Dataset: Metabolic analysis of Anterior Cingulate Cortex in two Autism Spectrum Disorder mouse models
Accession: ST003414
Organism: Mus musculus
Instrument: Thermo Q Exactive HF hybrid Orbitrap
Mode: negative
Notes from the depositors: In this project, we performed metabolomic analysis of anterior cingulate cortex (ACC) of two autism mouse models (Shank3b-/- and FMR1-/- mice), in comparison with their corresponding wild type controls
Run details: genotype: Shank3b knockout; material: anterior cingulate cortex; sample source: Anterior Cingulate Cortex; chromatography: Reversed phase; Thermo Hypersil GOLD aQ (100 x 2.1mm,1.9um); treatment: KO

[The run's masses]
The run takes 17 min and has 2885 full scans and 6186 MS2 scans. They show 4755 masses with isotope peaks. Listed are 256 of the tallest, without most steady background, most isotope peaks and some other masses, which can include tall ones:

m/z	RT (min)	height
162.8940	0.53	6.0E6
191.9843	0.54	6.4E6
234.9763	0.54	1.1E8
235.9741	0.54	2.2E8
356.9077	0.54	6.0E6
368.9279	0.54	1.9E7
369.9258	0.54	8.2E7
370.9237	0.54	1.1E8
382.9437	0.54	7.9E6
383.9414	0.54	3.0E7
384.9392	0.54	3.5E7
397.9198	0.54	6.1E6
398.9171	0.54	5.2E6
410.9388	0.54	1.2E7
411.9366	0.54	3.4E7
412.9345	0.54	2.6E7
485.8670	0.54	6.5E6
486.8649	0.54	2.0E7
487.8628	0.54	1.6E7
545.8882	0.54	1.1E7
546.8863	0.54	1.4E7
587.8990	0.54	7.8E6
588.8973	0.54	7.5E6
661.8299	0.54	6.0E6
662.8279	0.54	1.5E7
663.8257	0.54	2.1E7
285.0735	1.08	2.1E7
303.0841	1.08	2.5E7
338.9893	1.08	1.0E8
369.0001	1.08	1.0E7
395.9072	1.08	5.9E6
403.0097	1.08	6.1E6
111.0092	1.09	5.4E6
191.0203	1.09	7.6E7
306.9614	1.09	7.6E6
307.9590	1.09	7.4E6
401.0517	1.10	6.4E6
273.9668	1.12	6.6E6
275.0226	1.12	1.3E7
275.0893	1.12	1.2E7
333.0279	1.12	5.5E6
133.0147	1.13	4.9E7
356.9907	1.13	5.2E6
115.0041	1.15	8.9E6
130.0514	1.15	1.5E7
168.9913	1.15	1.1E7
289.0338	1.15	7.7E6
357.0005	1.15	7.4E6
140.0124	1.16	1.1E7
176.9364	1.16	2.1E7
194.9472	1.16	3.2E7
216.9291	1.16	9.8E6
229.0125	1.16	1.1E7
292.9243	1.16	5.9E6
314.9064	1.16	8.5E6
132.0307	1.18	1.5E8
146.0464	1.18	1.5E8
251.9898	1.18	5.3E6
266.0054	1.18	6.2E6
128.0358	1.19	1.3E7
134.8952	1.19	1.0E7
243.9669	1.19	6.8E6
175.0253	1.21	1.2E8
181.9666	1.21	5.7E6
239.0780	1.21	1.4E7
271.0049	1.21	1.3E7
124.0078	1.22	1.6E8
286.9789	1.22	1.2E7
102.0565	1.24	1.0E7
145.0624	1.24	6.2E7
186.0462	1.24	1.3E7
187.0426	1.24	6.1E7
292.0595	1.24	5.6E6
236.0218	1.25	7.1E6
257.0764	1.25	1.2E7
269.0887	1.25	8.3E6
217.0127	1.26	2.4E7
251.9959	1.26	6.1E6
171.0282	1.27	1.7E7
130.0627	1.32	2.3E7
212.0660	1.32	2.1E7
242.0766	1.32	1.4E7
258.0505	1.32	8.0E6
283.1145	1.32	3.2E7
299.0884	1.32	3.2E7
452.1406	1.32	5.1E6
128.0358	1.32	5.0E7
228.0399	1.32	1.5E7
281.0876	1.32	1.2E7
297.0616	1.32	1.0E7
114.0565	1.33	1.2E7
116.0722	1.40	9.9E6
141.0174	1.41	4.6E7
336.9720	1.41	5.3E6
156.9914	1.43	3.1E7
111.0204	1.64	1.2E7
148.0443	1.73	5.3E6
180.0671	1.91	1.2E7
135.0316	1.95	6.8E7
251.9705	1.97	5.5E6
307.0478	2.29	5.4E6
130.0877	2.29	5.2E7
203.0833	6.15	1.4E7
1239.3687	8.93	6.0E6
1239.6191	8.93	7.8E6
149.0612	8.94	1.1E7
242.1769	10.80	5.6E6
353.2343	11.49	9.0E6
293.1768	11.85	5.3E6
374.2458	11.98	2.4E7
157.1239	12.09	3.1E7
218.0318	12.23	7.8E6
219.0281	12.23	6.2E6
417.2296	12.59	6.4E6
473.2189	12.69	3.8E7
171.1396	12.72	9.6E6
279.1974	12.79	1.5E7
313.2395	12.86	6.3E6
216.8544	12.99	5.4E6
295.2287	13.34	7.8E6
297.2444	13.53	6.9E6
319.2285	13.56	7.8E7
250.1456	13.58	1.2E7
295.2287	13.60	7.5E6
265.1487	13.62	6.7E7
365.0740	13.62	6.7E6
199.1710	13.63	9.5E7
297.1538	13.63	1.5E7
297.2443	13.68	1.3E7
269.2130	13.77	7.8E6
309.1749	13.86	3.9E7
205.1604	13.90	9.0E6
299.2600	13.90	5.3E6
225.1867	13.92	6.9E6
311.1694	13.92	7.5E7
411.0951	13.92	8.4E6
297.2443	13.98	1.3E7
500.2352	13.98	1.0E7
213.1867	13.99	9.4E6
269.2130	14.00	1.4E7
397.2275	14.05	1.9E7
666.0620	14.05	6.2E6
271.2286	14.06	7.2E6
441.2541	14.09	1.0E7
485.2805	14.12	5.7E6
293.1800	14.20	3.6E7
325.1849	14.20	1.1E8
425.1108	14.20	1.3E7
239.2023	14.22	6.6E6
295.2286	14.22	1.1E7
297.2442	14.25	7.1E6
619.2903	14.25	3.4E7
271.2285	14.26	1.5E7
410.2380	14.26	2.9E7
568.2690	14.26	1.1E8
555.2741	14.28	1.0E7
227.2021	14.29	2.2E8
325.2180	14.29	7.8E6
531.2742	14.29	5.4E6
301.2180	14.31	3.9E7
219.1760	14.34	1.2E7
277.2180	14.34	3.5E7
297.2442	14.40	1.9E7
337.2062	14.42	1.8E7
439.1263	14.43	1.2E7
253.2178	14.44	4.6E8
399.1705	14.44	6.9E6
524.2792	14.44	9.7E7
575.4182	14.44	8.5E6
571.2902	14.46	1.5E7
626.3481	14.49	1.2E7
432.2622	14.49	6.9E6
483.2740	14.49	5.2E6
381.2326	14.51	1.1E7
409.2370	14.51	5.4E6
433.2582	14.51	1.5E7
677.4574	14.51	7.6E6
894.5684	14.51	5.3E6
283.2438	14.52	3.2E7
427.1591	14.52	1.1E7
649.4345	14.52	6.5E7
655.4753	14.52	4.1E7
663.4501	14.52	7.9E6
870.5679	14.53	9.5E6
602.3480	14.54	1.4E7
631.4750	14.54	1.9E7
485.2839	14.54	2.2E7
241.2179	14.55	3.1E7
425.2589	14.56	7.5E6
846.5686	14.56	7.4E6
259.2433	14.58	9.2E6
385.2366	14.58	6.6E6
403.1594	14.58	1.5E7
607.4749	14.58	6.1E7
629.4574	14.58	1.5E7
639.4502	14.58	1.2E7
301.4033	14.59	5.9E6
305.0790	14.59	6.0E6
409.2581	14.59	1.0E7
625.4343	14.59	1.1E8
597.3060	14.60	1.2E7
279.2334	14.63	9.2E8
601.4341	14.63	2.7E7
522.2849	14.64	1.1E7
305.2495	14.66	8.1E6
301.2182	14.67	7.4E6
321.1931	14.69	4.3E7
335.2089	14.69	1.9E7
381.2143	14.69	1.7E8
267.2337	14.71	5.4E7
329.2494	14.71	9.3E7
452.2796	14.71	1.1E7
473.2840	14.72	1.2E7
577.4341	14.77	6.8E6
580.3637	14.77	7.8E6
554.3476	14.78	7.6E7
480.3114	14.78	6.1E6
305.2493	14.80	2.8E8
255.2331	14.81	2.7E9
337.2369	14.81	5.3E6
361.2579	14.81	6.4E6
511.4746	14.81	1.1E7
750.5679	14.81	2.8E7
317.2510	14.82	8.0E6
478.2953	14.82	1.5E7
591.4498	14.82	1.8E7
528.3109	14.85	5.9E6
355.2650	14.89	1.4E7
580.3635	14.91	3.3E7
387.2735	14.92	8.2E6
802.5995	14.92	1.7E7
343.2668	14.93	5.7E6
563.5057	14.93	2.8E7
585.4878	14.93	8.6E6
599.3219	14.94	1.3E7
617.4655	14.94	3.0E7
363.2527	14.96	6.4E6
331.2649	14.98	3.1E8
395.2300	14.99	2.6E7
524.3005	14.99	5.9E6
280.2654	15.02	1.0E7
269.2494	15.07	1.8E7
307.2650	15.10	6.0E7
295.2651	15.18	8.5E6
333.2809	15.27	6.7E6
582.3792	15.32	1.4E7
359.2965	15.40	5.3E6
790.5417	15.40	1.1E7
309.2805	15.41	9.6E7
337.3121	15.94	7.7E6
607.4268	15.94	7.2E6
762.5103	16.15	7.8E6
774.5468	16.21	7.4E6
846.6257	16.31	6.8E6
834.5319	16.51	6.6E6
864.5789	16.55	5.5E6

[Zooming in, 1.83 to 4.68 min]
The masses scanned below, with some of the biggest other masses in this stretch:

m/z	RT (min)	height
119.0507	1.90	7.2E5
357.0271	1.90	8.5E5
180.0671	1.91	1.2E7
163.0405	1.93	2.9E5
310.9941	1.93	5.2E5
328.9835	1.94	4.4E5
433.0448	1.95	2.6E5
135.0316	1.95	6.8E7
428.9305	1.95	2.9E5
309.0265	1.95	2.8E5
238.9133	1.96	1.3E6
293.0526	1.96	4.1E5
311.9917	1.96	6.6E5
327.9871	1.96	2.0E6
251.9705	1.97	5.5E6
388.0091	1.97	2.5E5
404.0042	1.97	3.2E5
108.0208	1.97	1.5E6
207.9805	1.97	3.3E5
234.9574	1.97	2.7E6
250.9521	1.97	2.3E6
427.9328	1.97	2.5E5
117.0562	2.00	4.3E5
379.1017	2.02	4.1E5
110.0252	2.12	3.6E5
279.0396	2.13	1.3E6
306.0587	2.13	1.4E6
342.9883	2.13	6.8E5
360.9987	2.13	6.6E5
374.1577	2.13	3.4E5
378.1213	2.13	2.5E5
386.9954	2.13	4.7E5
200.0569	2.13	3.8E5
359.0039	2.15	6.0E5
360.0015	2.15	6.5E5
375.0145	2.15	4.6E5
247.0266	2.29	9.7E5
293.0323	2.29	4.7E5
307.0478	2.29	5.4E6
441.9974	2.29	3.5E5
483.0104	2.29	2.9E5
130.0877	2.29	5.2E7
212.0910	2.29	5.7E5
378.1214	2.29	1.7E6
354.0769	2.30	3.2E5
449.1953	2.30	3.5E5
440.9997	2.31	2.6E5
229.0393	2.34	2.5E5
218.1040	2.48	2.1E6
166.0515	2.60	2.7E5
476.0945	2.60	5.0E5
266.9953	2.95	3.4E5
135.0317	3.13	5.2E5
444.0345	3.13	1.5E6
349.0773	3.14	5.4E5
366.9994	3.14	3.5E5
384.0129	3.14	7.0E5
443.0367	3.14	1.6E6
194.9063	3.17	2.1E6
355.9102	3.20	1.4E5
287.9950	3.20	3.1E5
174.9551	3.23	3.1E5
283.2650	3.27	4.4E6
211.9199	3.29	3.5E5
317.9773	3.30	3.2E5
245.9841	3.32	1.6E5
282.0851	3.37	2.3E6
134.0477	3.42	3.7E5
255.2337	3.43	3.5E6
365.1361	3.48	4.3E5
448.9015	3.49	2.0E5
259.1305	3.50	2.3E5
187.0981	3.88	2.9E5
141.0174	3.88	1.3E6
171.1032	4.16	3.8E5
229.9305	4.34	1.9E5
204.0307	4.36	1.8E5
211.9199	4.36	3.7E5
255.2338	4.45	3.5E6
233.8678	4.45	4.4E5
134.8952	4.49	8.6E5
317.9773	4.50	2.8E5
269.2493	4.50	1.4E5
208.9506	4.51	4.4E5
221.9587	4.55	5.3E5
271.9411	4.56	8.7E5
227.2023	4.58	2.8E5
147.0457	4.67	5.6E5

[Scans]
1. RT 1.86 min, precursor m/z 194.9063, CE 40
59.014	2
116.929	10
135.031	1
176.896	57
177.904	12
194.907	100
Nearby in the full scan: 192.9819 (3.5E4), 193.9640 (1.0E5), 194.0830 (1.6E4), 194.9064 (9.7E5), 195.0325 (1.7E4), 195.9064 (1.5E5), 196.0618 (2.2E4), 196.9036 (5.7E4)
Likely inorganic or metal-containing ion. Confidence 0.80.

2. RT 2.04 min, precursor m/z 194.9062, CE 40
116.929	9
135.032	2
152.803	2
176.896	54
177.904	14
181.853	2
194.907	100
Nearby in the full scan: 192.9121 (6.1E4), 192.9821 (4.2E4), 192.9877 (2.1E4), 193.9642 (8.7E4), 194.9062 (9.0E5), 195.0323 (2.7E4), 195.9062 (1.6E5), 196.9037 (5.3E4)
Likely inorganic or metal-containing ion. Confidence 0.80.

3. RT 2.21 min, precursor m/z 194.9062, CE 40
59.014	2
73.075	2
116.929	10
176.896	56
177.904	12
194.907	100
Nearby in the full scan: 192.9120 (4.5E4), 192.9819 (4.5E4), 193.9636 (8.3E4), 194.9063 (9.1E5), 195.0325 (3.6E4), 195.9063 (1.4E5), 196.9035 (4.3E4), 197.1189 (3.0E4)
Likely inorganic or metal-containing ion. Confidence 0.80.

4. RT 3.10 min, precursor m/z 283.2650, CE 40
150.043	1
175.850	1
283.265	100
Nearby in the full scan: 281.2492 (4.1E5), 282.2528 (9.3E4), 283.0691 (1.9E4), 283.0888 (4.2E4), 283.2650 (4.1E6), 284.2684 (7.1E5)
Ion formula C18H35O2-; adduct and structure open. A better scan would help confirm this.

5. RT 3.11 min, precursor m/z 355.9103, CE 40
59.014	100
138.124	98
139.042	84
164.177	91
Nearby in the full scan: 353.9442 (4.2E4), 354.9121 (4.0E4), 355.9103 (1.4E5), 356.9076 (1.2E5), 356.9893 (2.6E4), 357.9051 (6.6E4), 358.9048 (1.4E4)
Likely inorganic or metal-containing ion. A better scan would help confirm this. Confidence 0.78.

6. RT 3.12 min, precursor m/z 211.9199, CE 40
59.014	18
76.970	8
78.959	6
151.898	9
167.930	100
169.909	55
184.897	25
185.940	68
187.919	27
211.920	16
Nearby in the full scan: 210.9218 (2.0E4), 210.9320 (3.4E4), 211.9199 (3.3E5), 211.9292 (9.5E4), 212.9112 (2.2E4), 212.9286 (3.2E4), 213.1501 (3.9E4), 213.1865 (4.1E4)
Likely inorganic or metal-containing ion. Confidence 0.80.

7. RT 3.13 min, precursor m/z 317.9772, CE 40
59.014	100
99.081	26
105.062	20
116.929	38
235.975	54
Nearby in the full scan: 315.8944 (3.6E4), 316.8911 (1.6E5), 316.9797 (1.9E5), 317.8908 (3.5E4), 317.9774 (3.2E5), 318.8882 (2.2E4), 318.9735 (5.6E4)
Likely salt cluster ion: C6H11NO8PNaK-. A better scan would help confirm this. Confidence 0.80.

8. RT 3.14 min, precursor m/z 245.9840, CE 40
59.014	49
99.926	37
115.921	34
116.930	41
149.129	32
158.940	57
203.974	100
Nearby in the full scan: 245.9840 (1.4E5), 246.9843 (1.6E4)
Likely inorganic or metal-containing ion. Confidence 0.80.

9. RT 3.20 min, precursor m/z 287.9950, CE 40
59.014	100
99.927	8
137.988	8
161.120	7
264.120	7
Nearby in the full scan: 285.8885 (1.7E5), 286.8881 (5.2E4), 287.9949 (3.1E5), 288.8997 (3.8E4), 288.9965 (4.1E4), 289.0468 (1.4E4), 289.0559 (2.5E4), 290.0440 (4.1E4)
Ranked ion formulas (unconfirmed): C8H8N3O5P2- 0.21.

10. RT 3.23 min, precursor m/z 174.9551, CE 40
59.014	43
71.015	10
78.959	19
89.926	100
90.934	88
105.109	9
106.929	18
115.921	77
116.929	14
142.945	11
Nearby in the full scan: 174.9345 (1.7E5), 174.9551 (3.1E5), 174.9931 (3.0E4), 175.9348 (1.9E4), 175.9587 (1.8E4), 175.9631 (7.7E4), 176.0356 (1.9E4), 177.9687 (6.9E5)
Likely inorganic or metal-containing ion. Confidence 0.80.

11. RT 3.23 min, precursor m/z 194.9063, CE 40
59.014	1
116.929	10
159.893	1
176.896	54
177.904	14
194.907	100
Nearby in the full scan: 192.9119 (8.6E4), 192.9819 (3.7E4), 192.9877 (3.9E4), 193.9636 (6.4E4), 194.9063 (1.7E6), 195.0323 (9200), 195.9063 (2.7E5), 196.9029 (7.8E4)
Likely inorganic or metal-containing ion. Confidence 0.80.

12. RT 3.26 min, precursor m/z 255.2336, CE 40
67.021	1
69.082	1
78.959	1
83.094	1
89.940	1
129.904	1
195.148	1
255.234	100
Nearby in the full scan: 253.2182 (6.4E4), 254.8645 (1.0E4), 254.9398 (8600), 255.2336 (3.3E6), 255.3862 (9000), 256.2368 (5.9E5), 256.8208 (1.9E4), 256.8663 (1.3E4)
Best ion formula, uncertain: C16H31O2-.

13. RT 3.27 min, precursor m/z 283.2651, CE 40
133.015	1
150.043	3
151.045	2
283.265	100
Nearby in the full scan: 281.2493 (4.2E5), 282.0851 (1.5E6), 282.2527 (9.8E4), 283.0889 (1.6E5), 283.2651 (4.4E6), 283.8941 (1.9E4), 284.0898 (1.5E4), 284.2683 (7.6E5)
Ion formula C18H35O2-; adduct and structure open.

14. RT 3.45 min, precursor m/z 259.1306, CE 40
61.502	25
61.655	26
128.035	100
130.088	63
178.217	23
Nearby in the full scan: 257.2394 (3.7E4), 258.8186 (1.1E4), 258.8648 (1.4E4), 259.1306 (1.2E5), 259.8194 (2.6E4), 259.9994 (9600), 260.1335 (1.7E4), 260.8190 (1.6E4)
Best ion formula, uncertain: C11H19N2O5-. Confidence 0.89.
Peak assignments: 130.088 C6H12NO2- | 128.035 C5H6NO3-

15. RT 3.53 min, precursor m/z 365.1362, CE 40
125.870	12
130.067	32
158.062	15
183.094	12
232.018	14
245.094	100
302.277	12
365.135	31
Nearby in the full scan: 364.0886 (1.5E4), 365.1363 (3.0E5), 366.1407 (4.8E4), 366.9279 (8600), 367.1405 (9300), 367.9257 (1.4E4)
C17H21N2O7-; most likely C17H22N2O7 as [M-H]-. No structure assigned. Confidence 0.93.
Peak assignments: 365.135 C17H21N2O7- precursor | 245.094 C13H13N2O3- | 183.094 C12H11N2- | 158.062 C10H8NO- | 130.067 C9H8N-
Possible structures for C17H22N2O7 [M-H]- (probability): Tryptophan 2-C-mannoside, NC(Cc1c(C2OC(CO)C(O)C(O)C2O)[nH]c2ccccc12)C(=O)O: 0.23 | O=CC(NC(Cc1c[nH]c2ccccc12)C(=O)O)C(O)C(O)C(O)CO (in silico): 0.06 | O=C(NCCc1c[nH]c2ccccc12)C(=O)C(O)C(O)C(O)C(O)CO (in silico): 0.04 | other: 0.67

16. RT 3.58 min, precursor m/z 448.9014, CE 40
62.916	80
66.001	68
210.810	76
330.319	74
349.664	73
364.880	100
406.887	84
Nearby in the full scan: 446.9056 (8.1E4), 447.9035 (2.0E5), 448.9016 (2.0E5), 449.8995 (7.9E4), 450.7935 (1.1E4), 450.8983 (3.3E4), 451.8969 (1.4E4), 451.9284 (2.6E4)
Likely inorganic or metal-containing ion. Confidence 0.65.

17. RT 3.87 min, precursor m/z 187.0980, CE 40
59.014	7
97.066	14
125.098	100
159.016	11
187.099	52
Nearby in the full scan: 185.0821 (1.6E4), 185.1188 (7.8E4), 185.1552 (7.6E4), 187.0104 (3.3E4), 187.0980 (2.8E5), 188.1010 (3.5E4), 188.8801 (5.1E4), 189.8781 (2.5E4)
Ion formula C9H15O4-; adduct and structure open. Confidence 1.00.
Peak assignments: 187.099 C9H15O4- precursor | 125.098 C8H13O- (loss of CH2O3) | 97.066 C6H9O- (loss of C3H6O3) | 59.014 C2H3O2-

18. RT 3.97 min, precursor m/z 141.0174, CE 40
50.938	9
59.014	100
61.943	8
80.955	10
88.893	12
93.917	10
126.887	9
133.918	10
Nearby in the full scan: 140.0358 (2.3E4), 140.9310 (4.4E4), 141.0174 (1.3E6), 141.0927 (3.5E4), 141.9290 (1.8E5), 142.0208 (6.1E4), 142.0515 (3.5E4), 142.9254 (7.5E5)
Likely inorganic or metal-containing ion. Confidence 0.65.

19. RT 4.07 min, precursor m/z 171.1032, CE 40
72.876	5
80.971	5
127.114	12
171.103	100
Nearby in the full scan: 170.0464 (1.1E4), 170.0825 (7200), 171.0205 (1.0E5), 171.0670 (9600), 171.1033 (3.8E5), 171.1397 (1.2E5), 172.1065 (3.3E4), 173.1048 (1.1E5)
Ion formula C9H15O3-; adduct and structure open. Confidence 0.97.
Peak assignments: 171.103 C9H15O3- precursor | 127.114 C8H15O- (loss of CO2)

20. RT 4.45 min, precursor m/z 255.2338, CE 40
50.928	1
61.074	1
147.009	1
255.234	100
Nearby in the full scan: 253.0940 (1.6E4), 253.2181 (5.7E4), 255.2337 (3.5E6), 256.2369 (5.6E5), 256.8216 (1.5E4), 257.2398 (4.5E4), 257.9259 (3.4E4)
Ion formula C16H31O2-; adduct and structure open.

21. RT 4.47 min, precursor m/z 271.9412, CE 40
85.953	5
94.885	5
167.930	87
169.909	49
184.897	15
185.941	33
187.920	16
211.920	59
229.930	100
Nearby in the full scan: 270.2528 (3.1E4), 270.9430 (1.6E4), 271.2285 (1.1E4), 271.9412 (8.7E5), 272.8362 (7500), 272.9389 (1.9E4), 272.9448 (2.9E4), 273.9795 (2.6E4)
Likely inorganic or metal-containing ion. Confidence 0.80.

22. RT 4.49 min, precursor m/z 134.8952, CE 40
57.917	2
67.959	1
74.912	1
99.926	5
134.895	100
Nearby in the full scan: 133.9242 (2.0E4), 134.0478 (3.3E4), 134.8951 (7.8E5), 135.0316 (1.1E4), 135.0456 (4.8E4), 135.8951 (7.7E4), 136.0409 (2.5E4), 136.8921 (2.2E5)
Likely inorganic or metal-containing ion. Confidence 0.65.

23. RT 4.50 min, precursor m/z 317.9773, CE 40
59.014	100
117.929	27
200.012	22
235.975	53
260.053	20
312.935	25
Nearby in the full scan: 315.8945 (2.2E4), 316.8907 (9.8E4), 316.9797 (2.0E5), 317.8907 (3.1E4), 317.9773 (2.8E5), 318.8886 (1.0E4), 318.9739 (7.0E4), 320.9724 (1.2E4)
Likely salt cluster ion: C6H11NO8PNaK-. Confidence 0.83.

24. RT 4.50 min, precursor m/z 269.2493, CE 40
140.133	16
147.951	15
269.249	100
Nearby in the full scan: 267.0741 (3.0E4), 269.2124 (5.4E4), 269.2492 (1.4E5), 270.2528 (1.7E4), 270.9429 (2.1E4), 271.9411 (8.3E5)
Best ion formula, uncertain: C17H33O2-. A better scan would help confirm this.

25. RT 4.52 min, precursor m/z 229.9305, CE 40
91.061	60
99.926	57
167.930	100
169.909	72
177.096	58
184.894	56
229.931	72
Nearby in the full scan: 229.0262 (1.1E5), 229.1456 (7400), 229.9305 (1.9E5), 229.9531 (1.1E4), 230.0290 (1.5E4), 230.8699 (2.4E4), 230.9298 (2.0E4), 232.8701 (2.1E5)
Likely inorganic or metal-containing ion. Confidence 0.65.

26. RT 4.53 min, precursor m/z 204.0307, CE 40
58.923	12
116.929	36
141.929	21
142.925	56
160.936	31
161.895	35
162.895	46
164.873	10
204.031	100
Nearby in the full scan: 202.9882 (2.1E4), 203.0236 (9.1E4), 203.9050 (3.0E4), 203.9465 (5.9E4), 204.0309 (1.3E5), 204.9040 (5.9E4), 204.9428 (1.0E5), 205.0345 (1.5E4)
Likely inorganic or metal-containing ion. Confidence 0.80.

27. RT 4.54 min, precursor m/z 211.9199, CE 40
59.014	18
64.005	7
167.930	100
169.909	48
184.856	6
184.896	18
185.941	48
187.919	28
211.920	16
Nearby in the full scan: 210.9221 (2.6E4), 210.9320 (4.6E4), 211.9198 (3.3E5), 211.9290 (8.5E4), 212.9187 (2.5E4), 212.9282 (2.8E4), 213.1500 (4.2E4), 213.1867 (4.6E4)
Likely inorganic or metal-containing ion. Confidence 0.80.

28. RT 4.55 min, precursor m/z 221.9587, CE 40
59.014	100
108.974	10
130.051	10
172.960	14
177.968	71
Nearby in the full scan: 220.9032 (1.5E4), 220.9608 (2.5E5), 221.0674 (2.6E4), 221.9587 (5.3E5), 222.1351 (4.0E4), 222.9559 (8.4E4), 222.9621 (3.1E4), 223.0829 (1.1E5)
Mass differences fit CO2 to 177.968.

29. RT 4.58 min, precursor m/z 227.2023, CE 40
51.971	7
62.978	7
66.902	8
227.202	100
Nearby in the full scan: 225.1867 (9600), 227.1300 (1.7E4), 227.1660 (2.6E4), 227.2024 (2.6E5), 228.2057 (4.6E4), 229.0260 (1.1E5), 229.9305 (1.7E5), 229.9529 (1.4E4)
Best ion formula, uncertain: C14H27O2-.

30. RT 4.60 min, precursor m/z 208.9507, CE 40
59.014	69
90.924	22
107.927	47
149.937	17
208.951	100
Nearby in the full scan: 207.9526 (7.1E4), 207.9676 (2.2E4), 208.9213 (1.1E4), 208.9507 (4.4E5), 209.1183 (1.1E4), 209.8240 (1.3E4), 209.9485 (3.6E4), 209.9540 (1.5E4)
Likely inorganic or metal-containing ion. Confidence 0.80.

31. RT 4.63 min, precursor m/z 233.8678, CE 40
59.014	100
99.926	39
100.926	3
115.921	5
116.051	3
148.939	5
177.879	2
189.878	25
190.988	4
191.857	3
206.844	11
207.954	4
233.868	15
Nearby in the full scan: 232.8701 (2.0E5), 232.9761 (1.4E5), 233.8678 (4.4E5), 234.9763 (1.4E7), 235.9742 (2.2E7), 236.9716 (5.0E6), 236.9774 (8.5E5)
Likely inorganic or metal-containing ion. Confidence 0.80.

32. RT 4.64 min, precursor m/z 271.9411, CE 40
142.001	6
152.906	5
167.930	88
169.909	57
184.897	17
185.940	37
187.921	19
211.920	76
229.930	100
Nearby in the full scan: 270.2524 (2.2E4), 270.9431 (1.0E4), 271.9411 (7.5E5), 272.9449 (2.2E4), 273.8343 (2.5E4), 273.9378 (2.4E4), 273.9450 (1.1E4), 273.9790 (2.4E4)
Likely inorganic or metal-containing ion. Confidence 0.80.

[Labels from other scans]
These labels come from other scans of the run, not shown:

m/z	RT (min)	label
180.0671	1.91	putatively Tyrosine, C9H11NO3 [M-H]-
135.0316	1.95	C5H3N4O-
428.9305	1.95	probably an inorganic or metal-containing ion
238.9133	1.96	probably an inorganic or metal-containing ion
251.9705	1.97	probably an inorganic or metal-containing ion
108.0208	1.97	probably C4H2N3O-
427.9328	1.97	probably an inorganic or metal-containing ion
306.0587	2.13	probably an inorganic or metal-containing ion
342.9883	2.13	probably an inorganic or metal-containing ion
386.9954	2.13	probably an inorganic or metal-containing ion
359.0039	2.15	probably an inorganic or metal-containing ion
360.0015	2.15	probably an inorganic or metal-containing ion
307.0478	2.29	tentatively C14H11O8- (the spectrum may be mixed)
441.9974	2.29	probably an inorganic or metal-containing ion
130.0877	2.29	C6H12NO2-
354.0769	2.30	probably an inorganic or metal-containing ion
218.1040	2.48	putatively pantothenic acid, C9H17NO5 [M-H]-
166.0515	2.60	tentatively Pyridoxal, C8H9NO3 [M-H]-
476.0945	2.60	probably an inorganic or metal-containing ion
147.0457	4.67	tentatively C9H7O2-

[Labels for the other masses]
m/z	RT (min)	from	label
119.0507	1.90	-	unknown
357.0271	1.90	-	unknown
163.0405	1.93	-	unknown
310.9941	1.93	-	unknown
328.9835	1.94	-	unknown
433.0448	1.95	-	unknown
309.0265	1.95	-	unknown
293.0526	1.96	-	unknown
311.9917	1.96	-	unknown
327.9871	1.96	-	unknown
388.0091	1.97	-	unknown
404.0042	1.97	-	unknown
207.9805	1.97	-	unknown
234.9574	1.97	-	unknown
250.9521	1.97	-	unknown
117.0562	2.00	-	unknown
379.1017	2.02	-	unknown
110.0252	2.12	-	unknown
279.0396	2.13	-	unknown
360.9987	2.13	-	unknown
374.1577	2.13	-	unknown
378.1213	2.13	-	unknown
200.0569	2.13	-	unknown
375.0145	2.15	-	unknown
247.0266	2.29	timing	probably [M-H]- of the molecule that gives 307.0478 (tentatively C12H8O6)
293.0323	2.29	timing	probably [M+HCOO]- of the molecule that gives 307.0478 (tentatively C12H8O6)
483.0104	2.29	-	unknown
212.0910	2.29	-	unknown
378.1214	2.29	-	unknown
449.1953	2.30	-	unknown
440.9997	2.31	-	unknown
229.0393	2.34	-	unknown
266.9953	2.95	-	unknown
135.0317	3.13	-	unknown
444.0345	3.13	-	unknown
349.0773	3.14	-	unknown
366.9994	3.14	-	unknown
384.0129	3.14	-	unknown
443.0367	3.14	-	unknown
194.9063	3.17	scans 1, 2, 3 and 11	probably an inorganic or metal-containing ion
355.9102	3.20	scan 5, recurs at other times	probably an inorganic or metal-containing ion (perhaps background, or a peak's tail)
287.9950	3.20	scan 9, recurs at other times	unknown (perhaps background, or a peak's tail)
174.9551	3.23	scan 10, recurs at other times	probably an inorganic or metal-containing ion (perhaps background, or a peak's tail)
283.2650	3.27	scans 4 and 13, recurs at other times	probably C18H35O2- (perhaps background, or a peak's tail)
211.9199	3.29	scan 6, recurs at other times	probably an inorganic or metal-containing ion (perhaps background, or a peak's tail)
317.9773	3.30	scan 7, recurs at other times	probably a salt cluster ion (perhaps background, or a peak's tail)
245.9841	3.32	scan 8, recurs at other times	probably an inorganic or metal-containing ion (perhaps background, or a peak's tail)
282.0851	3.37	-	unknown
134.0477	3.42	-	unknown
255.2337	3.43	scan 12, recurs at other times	tentatively C16H31O2- (perhaps background, or a peak's tail)
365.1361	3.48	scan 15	probably C17H22N2O7 [M-H]-
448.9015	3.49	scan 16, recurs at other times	probably an inorganic or metal-containing ion (perhaps background, or a peak's tail)
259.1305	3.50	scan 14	tentatively C11H19N2O5-
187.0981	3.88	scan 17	C9H15O4-
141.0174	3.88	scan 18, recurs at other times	probably an inorganic or metal-containing ion (perhaps background, or a peak's tail)
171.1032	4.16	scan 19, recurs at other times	C9H15O3- (perhaps background, or a peak's tail)
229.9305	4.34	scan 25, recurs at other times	probably an inorganic or metal-containing ion (perhaps background, or a peak's tail)
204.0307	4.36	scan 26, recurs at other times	probably an inorganic or metal-containing ion (perhaps background, or a peak's tail)
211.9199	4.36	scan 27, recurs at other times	probably an inorganic or metal-containing ion (perhaps background, or a peak's tail)
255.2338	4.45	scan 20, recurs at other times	probably C16H31O2- (perhaps background, or a peak's tail)
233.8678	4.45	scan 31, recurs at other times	probably an inorganic or metal-containing ion (perhaps background, or a peak's tail)
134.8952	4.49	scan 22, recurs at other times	probably an inorganic or metal-containing ion (perhaps background, or a peak's tail)
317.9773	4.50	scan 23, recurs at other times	probably a salt cluster ion (perhaps background, or a peak's tail)
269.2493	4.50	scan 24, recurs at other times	tentatively C17H33O2- (perhaps background, or a peak's tail)
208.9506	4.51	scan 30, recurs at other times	probably an inorganic or metal-containing ion (perhaps background, or a peak's tail)
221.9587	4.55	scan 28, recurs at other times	unknown (perhaps background, or a peak's tail)
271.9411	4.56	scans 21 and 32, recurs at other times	probably an inorganic or metal-containing ion (perhaps background, or a peak's tail)
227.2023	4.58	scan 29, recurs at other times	tentatively C14H27O2- (perhaps background, or a peak's tail)

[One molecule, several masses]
- At 2.29 min, 3 masses probably come from one molecule, C12H8O6: 307.0478 [M+CH3COO]-, 247.0266 [M-H]- and 293.0323 [M+HCOO]-.